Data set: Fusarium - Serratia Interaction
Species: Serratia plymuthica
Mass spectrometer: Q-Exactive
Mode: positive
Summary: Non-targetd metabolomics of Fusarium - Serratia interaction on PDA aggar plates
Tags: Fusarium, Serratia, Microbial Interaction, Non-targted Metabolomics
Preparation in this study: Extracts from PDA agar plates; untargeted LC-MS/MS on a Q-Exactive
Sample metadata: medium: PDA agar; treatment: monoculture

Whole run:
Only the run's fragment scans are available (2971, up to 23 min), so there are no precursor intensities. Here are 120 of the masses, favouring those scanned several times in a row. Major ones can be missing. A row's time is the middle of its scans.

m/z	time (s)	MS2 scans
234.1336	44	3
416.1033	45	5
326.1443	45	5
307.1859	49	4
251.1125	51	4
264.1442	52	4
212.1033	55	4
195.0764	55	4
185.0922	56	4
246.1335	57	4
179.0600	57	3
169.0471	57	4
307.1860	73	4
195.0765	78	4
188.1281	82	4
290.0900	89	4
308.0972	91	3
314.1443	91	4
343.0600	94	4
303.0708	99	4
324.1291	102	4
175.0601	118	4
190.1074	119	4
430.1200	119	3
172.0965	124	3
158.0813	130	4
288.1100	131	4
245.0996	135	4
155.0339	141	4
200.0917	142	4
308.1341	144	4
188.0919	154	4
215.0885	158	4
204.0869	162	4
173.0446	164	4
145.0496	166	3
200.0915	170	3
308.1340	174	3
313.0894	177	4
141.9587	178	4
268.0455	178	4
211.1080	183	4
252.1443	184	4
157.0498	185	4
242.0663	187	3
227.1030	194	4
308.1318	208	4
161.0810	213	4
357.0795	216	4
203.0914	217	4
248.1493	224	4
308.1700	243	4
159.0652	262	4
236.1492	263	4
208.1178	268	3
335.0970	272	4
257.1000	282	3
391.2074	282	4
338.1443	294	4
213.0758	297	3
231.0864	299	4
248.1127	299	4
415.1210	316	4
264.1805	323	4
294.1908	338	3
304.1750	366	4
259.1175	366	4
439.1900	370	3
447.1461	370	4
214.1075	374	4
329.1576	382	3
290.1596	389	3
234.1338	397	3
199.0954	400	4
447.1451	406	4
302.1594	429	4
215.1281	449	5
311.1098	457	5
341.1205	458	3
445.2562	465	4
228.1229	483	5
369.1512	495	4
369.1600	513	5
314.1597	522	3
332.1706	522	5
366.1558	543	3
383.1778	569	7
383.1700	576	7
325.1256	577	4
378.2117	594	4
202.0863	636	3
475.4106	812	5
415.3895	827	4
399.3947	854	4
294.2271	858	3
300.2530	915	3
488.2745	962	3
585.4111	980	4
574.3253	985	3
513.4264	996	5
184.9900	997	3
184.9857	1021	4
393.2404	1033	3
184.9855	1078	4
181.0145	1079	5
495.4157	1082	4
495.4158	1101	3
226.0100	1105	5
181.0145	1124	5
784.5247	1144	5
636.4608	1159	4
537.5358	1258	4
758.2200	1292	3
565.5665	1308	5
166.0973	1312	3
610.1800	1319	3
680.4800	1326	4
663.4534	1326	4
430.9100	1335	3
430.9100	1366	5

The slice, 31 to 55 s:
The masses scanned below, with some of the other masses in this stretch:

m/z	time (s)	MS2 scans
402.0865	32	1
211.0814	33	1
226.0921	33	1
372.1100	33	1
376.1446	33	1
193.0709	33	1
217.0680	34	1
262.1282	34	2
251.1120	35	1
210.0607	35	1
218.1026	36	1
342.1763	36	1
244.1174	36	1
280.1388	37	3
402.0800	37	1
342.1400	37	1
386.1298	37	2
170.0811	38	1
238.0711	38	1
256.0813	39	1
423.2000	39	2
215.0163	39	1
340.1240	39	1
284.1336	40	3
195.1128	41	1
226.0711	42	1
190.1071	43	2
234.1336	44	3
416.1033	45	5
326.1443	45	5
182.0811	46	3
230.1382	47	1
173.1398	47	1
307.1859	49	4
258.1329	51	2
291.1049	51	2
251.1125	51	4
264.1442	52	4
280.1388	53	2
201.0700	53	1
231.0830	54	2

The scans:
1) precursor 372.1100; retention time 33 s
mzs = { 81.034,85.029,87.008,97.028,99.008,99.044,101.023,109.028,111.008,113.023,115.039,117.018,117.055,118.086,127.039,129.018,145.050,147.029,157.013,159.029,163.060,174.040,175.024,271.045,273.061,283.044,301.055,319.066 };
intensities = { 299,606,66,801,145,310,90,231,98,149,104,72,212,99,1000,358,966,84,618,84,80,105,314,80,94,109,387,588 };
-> Small ions: 118.086 C5H12NO2+, 117.055 C5H9O3+, 115.039 C5H7O3+, 113.023 C5H5O3+, 111.008 C5H3O3+, 109.028 C6H5O2+, 101.023 C4H5O3+, 99.008 C4H3O3+, 97.028 C5H5O2+, 87.008 C3H3O3+, 85.029 C4H5O2+, 81.034 C5H5O+.

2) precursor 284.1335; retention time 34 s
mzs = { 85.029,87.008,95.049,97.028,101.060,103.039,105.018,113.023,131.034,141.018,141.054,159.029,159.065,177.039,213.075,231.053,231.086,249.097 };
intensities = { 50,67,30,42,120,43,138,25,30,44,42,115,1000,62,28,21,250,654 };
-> Tentative composition C10H22NO8+.
Annotated peaks:
- 85.029 C4H5O2+
- 87.008 C3H3O3+
- 97.028 C5H5O2+
- 101.060 C5H9O2+ (C5H13NO6 lost)
- 103.039 C4H7O3+ (C6H15NO5 lost)
- 105.018 C3H5O4+ (C7H17NO4 lost)
- 141.018 C6H5O4+
- 141.054 C7H9O3+
- 159.065 C7H11O4+
- 231.086 C10H15O6+ (2 H2O + NH3 lost)
- 249.097 C10H17O7+ (H2O + NH3 lost)

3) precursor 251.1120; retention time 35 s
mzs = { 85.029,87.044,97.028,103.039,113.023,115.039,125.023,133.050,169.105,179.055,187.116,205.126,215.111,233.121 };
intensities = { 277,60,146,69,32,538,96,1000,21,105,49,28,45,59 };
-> C10H19O7+; most likely C10H18O7 as [M+H]+. No structure assigned.
Annotated peaks:
- 85.029 C4H5O2+ (C6H14O5 lost)
- 87.044 C4H7O2+ (C6H12O5 lost)
- 97.028 C5H5O2+
- 103.039 C4H7O3+ (C6H12O4 lost)
- 115.039 C5H7O3+ (C5H12O4 lost)
- 125.023 C6H5O3+
- 133.050 C5H9O4+ (C5H10O3 lost)
- 179.055 C6H11O6+ (C4H8O lost)

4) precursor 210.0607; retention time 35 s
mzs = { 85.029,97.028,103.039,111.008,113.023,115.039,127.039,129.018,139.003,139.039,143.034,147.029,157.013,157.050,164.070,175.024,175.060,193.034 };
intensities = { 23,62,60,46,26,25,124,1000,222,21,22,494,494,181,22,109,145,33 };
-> Citric acid, C6H8O7, [M+NH4]+, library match (level 2). SMILES O=C(O)CC(O)(CC(=O)O)C(=O)O.
Annotated peaks:
- 111.008 C5H3O3+
- 129.018 C5H5O4+
- 147.029 C5H7O5+ (CH5NO2 lost)
- 157.013 C6H5O5+ (2 H2O + NH3 lost)
- 175.024 C6H7O6+ (H2O + NH3 lost)
- 193.034 C6H9O7+ (NH3 lost)

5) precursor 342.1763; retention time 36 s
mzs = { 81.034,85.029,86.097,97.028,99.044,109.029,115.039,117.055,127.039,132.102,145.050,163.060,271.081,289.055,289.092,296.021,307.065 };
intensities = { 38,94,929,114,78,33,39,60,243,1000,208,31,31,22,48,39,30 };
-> Ranked ion formulas (unconfirmed): C13H28NO9+ 0.63. Assuming C13H28NO9+: fragment formulas: 145.050 C6H9O4+, 127.039 C6H7O3+, 117.055 C5H9O3+, 99.044 C5H7O2+, 97.028 C5H5O2+, 85.029 C4H5O2+.

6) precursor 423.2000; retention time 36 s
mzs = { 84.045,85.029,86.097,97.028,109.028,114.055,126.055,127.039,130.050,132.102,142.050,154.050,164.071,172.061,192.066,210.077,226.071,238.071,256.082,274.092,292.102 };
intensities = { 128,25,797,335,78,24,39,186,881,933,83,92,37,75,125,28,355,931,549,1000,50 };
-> Tentative composition C17H31N2O10+. A better scan would help confirm this.
Annotated peaks:
- 84.045 C4H6NO+
- 86.097 C5H12N+
- 97.028 C5H5O2+
- 109.028 C6H5O2+
- 127.039 C6H7O3+
- 130.050 C5H8NO3+
- 132.102 C6H14NO2+
- 142.050 C6H8NO3+
- 154.050 C7H8NO3+
- 172.061 C7H10NO4+
- 192.066 C10H10NO3+
- 226.071 C10H12NO5+
- 274.092 C11H16NO7+ (C6H15NO3 lost)
- 292.102 C11H18NO8+ (C6H13NO2 lost)

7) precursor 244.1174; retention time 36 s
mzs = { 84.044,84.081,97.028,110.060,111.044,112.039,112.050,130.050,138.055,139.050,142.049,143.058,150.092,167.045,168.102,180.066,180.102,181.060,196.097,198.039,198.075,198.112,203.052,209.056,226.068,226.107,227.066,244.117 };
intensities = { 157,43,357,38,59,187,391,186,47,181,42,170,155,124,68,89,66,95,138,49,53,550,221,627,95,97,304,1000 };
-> Ion formula C11H18NO5+; adduct and structure open. A better scan would help confirm this.
Annotated peaks:
- 84.044 C4H6NO+ (C7H12O4 lost)
- 84.081 C5H10N+ (C6H8O5 lost)
- 97.028 C5H5O2+ (C6H13NO3 lost)
- 110.060 C6H8NO+ (C5H10O4 lost)
- 111.044 C6H7O2+ (C5H11NO3 lost)
- 112.039 C5H6NO2+ (C6H12O3 lost)
- 130.050 C5H8NO3+ (C6H10O2 lost)
- 138.055 C7H8NO2+ (C4H10O3 lost)
- 142.049 C6H8NO3+ (C5H10O2 lost)
- 150.092 C9H12NO+ (C2H6O4 lost)
- 168.102 C9H14NO2+ (C2H4O3 lost)
- 180.066 C9H10NO3+
- 180.102 C10H14NO2+ (CH2O2 + H2O lost)
- 196.097 C10H14NO3+ (CH4O2 lost)
- 198.075 C9H12NO4+ (C2H6O lost)
- 198.112 C10H16NO3+ (CH2O2 lost)
- 226.107 C11H16NO4+ (H2O lost)
- 244.117 C11H18NO5+ precursor
Candidates for C11H19NO6 [M+H-H2O]+, with the chance of each:
- O=C1CCCCN1CC1(O)OC(CO)C(O)C1O (in silico): 0.07
- O=C1CCCCN1CC1(O)OCC(O)C(O)C1O (in silico): 0.03
- not listed: 0.90

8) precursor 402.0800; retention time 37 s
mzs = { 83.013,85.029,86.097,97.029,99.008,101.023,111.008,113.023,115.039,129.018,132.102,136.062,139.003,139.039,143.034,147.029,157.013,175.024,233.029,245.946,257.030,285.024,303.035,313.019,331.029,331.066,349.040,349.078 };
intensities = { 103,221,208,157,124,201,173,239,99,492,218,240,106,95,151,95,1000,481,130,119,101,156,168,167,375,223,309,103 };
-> Ranked ion formulas (unconfirmed): C12H21NO12P+ 0.67; C17H17NNaO9+ 0.19; C14H21KNO10+ 0.12. Assuming C12H21NO12P+: assigned product ions: 285.024 C11H9O9+, 257.030 C10H9O8+, 233.029 C8H9O8+, 175.024 C6H7O6+, 157.013 C6H5O5+, 147.029 C5H7O5+, 143.034 C6H7O4+, 139.039 C7H7O3+, 132.102 C6H14NO2+, 129.018 C5H5O4+, 115.039 C5H7O3+, 113.023 C5H5O3+, 111.008 C5H3O3+, 101.023 C4H5O3+, 99.008 C4H3O3+, 97.029 C5H5O2+, 86.097 C5H12N+, 85.029 C4H5O2+, 83.013 C4H3O2+.

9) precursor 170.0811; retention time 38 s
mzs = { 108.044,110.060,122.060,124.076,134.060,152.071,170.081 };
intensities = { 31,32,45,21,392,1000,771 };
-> [M+H]+ of C8H11NO3, probably pyridoxine, Cc1ncc(CO)c(CO)c1O.
Annotated peaks:
- 122.060 C7H8NO+ (CH4O2 lost)
- 134.060 C8H8NO+ (2 H2O lost)
- 152.071 C8H10NO2+ (H2O lost)
- 170.081 C8H12NO3+ precursor
Candidates for C8H11NO3 [M+H]+, with the chance of each:
- pyridoxine, Cc1ncc(CO)c(CO)c1O: 0.79
- not listed: 0.21

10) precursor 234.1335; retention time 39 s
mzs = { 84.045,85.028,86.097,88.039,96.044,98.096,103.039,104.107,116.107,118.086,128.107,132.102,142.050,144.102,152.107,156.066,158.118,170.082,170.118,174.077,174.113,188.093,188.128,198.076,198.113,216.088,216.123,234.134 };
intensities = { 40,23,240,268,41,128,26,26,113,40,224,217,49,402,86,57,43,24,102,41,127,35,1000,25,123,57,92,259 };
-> C10H20NO5+; most likely C10H19NO5 as [M+H]+. No structure assigned. Likely class: Carboxylic acids and derivatives.
Annotated peaks:
- 84.045 C4H6NO+ (C6H14O4 lost)
- 86.097 C5H12N+ (C5H8O5 lost)
- 88.039 C3H6NO2+ (C7H14O3 lost)
- 96.044 C5H6NO+
- 98.096 C6H12N+ (C4H8O5 lost)
- 116.107 C6H14NO+ (C4H6O4 lost)
- 128.107 C7H14NO+ (C3H6O4 lost)
- 132.102 C6H14NO2+ (C4H6O3 lost)
- 144.102 C7H14NO2+ (C3H6O3 lost)
- 152.107 C9H14NO+
- 156.066 C7H10NO3+
- 158.118 C8H16NO2+ (C2H4O3 lost)
- 170.118 C9H16NO2+ (CH2O2 + H2O lost)
- 174.077 C7H12NO4+ (C3H8O lost)
- 174.113 C8H16NO3+ (C2H4O2 lost)
- 188.128 C9H18NO3+ (CH2O2 lost)
- 198.113 C10H16NO3+ (2 H2O lost)
- 216.123 C10H18NO4+ (H2O lost)
- 234.134 C10H20NO5+ precursor
Candidates for C10H19NO5 [M+H]+, with the chance of each:
- CC(C)CC(NCC(O)CC(=O)O)C(=O)O (in silico): 0.16
- CC(C)CC(NCCC(O)C(=O)O)C(=O)O: 0.11
- not listed: 0.73

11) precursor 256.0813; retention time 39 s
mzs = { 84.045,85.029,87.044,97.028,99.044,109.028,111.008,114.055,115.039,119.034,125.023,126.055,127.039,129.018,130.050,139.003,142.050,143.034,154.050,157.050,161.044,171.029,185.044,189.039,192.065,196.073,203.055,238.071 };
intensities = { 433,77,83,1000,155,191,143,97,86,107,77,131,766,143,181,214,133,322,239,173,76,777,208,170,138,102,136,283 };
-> Ion formula C11H14NO6+; adduct and structure open. Another ion of the same compound would help confirm this.
Annotated peaks:
- 84.045 C4H6NO+ (C7H8O5 lost)
- 85.029 C4H5O2+ (C7H9NO4 lost)
- 87.044 C4H7O2+ (C7H7NO4 lost)
- 97.028 C5H5O2+ (C6H9NO4 lost)
- 99.044 C5H7O2+ (C6H7NO4 lost)
- 109.028 C6H5O2+ (C5H9NO4 lost)
- 111.008 C5H3O3+ (C6H11NO3 lost)
- 114.055 C5H8NO2+ (C6H6O4 lost)
- 115.039 C5H7O3+ (C6H7NO3 lost)
- 119.034 C4H7O4+ (C7H7NO2 lost)
- 125.023 C6H5O3+ (C5H9NO3 lost)
- 126.055 C6H8NO2+ (C5H6O4 lost)
- 127.039 C6H7O3+ (C5H7NO3 lost)
- 129.018 C5H5O4+ (C6H9NO2 lost)
- 130.050 C5H8NO3+ (C6H6O3 lost)
- 142.050 C6H8NO3+ (C5H6O3 lost)
- 143.034 C6H7O4+ (C5H7NO2 lost)
- 154.050 C7H8NO3+ (C4H6O3 lost)
- 157.050 C7H9O4+ (C4H5NO2 lost)
- 161.044 C6H9O5+ (C5H5NO lost)
- 171.029 C7H7O5+ (C4H7NO lost)
- 185.044 C8H9O5+ (C3H5NO lost)
- 189.039 C7H9O6+ (C4H5N lost)
- 192.065 C10H10NO3+ (CH2O2 + H2O lost)
- 196.073 C10H12O4+•
- 203.055 C8H11O6+ (C3H3N lost)
- 238.071 C11H12NO5+ (H2O lost)

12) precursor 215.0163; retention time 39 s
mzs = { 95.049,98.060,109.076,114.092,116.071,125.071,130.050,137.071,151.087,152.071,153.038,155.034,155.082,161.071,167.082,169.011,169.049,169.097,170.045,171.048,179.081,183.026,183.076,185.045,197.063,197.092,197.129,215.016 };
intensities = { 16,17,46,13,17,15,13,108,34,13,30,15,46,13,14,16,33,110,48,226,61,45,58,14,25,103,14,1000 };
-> Appears at about the same time as scan 4, and together they fit one molecule, C6H8O7, as [M+NH4]+ there and [M+Na]+ here. That would make the ion C6H8NaO7+.

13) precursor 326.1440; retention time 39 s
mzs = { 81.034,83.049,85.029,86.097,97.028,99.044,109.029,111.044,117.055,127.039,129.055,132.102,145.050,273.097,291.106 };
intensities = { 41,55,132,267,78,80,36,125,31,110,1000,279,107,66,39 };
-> Ion formula C12H24NO9+; adduct and structure open.
Annotated peaks:
- 81.034 C5H5O+
- 83.049 C5H7O+
- 85.029 C4H5O2+
- 97.028 C5H5O2+
- 99.044 C5H7O2+
- 111.044 C6H7O2+
- 127.039 C6H7O3+
- 129.055 C6H9O3+ (C6H15NO6 lost)
- 145.050 C6H9O4+ (C6H15NO5 lost)
- 273.097 C12H17O7+ (2 H2O + NH3 lost)

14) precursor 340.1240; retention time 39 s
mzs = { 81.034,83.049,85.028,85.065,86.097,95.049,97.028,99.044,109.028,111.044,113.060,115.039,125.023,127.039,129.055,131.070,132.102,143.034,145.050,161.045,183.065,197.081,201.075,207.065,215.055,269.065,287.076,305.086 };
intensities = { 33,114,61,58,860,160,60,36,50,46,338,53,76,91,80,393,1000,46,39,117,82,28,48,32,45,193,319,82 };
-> Tentative composition C12H22NO10+.
Annotated peaks:
- 83.049 C5H7O+
- 85.028 C4H5O2+
- 85.065 C5H9O+
- 95.049 C6H7O+
- 97.028 C5H5O2+
- 109.028 C6H5O2+
- 111.044 C6H7O2+
- 113.060 C6H9O2+
- 115.039 C5H7O3+
- 125.023 C6H5O3+
- 127.039 C6H7O3+
- 129.055 C6H9O3+
- 131.070 C6H11O3+
- 143.034 C6H7O4+ (C6H15NO6 lost)
- 161.045 C6H9O5+ (C6H13NO5 lost)
- 183.065 C9H11O4+
- 201.075 C9H13O5+ (C3H9NO5 lost)
- 215.055 C9H11O6+
- 269.065 C12H13O7+
- 287.076 C12H15O8+ (2 H2O + NH3 lost)
- 305.086 C12H17O9+ (H2O + NH3 lost)

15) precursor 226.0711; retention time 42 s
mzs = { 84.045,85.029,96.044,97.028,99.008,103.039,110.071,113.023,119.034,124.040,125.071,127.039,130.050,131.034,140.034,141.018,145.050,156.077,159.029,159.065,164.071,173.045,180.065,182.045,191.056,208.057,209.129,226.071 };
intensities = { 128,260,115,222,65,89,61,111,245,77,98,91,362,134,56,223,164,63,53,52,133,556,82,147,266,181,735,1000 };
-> Tentative composition C10H12NO5+.
Annotated peaks:
- 84.045 C4H6NO+ (C6H6O4 lost)
- 85.029 C4H5O2+ (C6H7NO3 lost)
- 96.044 C5H6NO+ (C5H6O4 lost)
- 97.028 C5H5O2+ (C5H7NO3 lost)
- 99.008 C4H3O3+ (C6H9NO2 lost)
- 103.039 C4H7O3+ (C6H5NO2 lost)
- 113.023 C5H5O3+ (C5H7NO2 lost)
- 119.034 C4H7O4+ (C6H5NO lost)
- 124.040 C6H6NO2+ (C4H6O3 lost)
- 127.039 C6H7O3+ (C4H5NO2 lost)
- 130.050 C5H8NO3+ (C5H4O2 lost)
- 131.034 C5H7O4+ (C5H5NO lost)
- 140.034 C6H6NO3+ (C4H6O2 lost)
- 141.018 C6H5O4+ (C4H7NO lost)
- 145.050 C6H9O4+ (C4H3NO lost)
- 159.029 C6H7O5+ (C4H5N lost)
- 159.065 C7H11O4+ (C3HNO lost)
- 164.071 C9H10NO2+ (CH2O3 lost)
- 173.045 C7H9O5+ (C3H3N lost)
- 180.065 C9H10NO3+ (CH2O2 lost)
- 182.045 C8H8NO4+ (C2H4O lost)
- 226.071 C10H12NO5+ precursor

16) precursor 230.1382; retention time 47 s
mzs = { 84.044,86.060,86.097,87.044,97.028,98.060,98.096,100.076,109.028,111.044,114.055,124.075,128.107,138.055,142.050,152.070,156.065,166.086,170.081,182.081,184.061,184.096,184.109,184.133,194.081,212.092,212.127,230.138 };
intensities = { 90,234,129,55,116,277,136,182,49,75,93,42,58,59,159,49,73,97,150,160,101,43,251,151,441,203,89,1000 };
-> Tentative composition C11H20NO4+. A better scan would help confirm this.
Annotated peaks:
- 84.044 C4H6NO+ (C7H14O3 lost)
- 86.060 C4H8NO+ (C7H12O3 lost)
- 86.097 C5H12N+ (C6H8O4 lost)
- 87.044 C4H7O2+ (C7H13NO2 lost)
- 97.028 C5H5O2+ (C6H15NO2 lost)
- 98.060 C5H8NO+ (C6H12O3 lost)
- 98.096 C6H12N+ (C5H8O4 lost)
- 100.076 C5H10NO+ (C6H10O3 lost)
- 109.028 C6H5O2+
- 111.044 C6H7O2+ (C5H13NO2 lost)
- 114.055 C5H8NO2+ (C6H12O2 lost)
- 124.075 C7H10NO+ (C4H10O3 lost)
- 128.107 C7H14NO+ (C4H6O3 lost)
- 142.050 C6H8NO3+ (C5H12O lost)
- 152.070 C8H10NO2+
- 156.065 C7H10NO3+ (C4H10O lost)
- 166.086 C9H12NO2+
- 170.081 C8H12NO3+ (C3H8O lost)
- 182.081 C9H12NO3+
- 184.133 C10H18NO2+ (CH2O2 lost)
- 212.127 C11H18NO3+ (H2O lost)
- 230.138 C11H20NO4+ precursor

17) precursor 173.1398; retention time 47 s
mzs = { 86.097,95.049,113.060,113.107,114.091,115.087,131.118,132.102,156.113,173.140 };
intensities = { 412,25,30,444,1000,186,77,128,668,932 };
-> Tentative: Acetylagmatine (C7H16N4O, [M+H]+), CC(=O)NCCCCN=C(N)N, or a close isomer.
Annotated peaks:
- 113.107 C6H13N2+ (CH4N2O lost)
- 114.091 C6H12NO+ (CH5N3 lost)
- 115.087 C5H11N2O+ (C2H6N2 lost)
- 131.118 C6H15N2O+ (CH2N2 lost)
- 156.113 C7H14N3O+ (NH3 lost)
- 173.140 C7H17N4O+ precursor

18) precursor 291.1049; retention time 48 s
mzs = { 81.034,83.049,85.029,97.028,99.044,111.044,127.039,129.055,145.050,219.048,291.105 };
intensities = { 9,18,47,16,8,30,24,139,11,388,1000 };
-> Tentative composition C10H20NaO8+.
Annotated peaks:
- 83.049 C5H7O+
- 85.029 C4H5O2+
- 97.028 C5H5O2+
- 111.044 C6H7O2+
- 127.039 C6H7O3+
- 129.055 C6H9O3+
- 219.048 C6H12NaO7+ (C4H8O lost)
- 291.105 C10H20NaO8+ precursor

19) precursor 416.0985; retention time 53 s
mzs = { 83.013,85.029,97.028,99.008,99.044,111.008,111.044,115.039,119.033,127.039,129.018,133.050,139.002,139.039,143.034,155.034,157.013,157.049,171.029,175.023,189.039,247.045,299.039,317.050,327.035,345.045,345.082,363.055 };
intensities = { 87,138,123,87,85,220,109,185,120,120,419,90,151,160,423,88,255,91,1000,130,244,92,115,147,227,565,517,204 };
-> Small ions: 139.039 C7H7O3+, 127.039 C6H7O3+, 115.039 C5H7O3+, 111.008 C5H3O3+, 99.044 C5H7O2+, 99.008 C4H3O3+, 85.029 C4H5O2+, 83.013 C4H3O2+.

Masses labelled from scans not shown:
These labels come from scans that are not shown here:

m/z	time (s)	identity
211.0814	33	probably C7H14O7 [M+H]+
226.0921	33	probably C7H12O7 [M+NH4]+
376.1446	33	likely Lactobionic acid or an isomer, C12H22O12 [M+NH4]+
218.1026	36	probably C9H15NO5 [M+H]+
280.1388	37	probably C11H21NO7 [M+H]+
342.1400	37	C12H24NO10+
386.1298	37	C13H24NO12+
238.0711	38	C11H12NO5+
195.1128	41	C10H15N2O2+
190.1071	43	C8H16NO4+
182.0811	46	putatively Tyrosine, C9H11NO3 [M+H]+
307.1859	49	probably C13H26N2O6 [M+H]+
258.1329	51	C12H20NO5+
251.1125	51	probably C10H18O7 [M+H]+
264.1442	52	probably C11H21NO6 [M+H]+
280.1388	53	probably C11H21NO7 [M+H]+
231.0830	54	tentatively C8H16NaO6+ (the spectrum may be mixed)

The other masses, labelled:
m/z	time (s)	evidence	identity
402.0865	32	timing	probably [2M+NH4]+ of the molecule that gives 210.0607 (putatively Citric acid)
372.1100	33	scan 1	no label
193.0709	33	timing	probably [M+H-H2O]+ of the molecule that gives 211.0814 (C7H14O7)
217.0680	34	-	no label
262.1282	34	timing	probably [M+H-H2O]+ of the molecule that gives 280.1388 (C11H21NO7)
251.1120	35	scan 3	probably C10H18O7 [M+H]+
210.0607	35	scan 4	putatively Citric acid, C6H8O7 [M+NH4]+
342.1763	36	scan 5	no label
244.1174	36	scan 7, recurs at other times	probably C11H18NO5+ (perhaps background, or a peak's tail)
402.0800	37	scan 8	no label
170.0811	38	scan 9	likely pyridoxine, C8H11NO3 [M+H]+
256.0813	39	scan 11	probably C11H14NO6+
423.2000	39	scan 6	tentatively C17H31N2O10+
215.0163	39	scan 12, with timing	probably [M+Na]+ of the molecule that gives 210.0607 (putatively Citric acid)
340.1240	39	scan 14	tentatively C12H22NO10+
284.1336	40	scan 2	tentatively C10H22NO8+
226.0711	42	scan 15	tentatively C10H12NO5+
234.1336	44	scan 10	probably C10H19NO5 [M+H]+
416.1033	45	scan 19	no label
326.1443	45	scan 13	C12H24NO9+
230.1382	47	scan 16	tentatively C11H20NO4+
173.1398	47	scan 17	tentatively Acetylagmatine or an isomer, C7H16N4O [M+H]+
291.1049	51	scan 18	tentatively C10H20NaO8+
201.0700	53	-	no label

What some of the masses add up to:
- At 33 s, 2 masses probably come from one molecule, C7H14O7: 211.0814 [M+H]+ and 193.0709 [M+H-H2O]+.
- At 35 s, 3 masses probably come from one molecule, putatively Citric acid (C6H8O7): 210.0607 [M+NH4]+, 215.0163 [M+Na]+ and 402.0865 [2M+NH4]+.
- At 37 s, 2 masses probably come from one molecule, C11H21NO7: 280.1388 [M+H]+ and 262.1282 [M+H-H2O]+.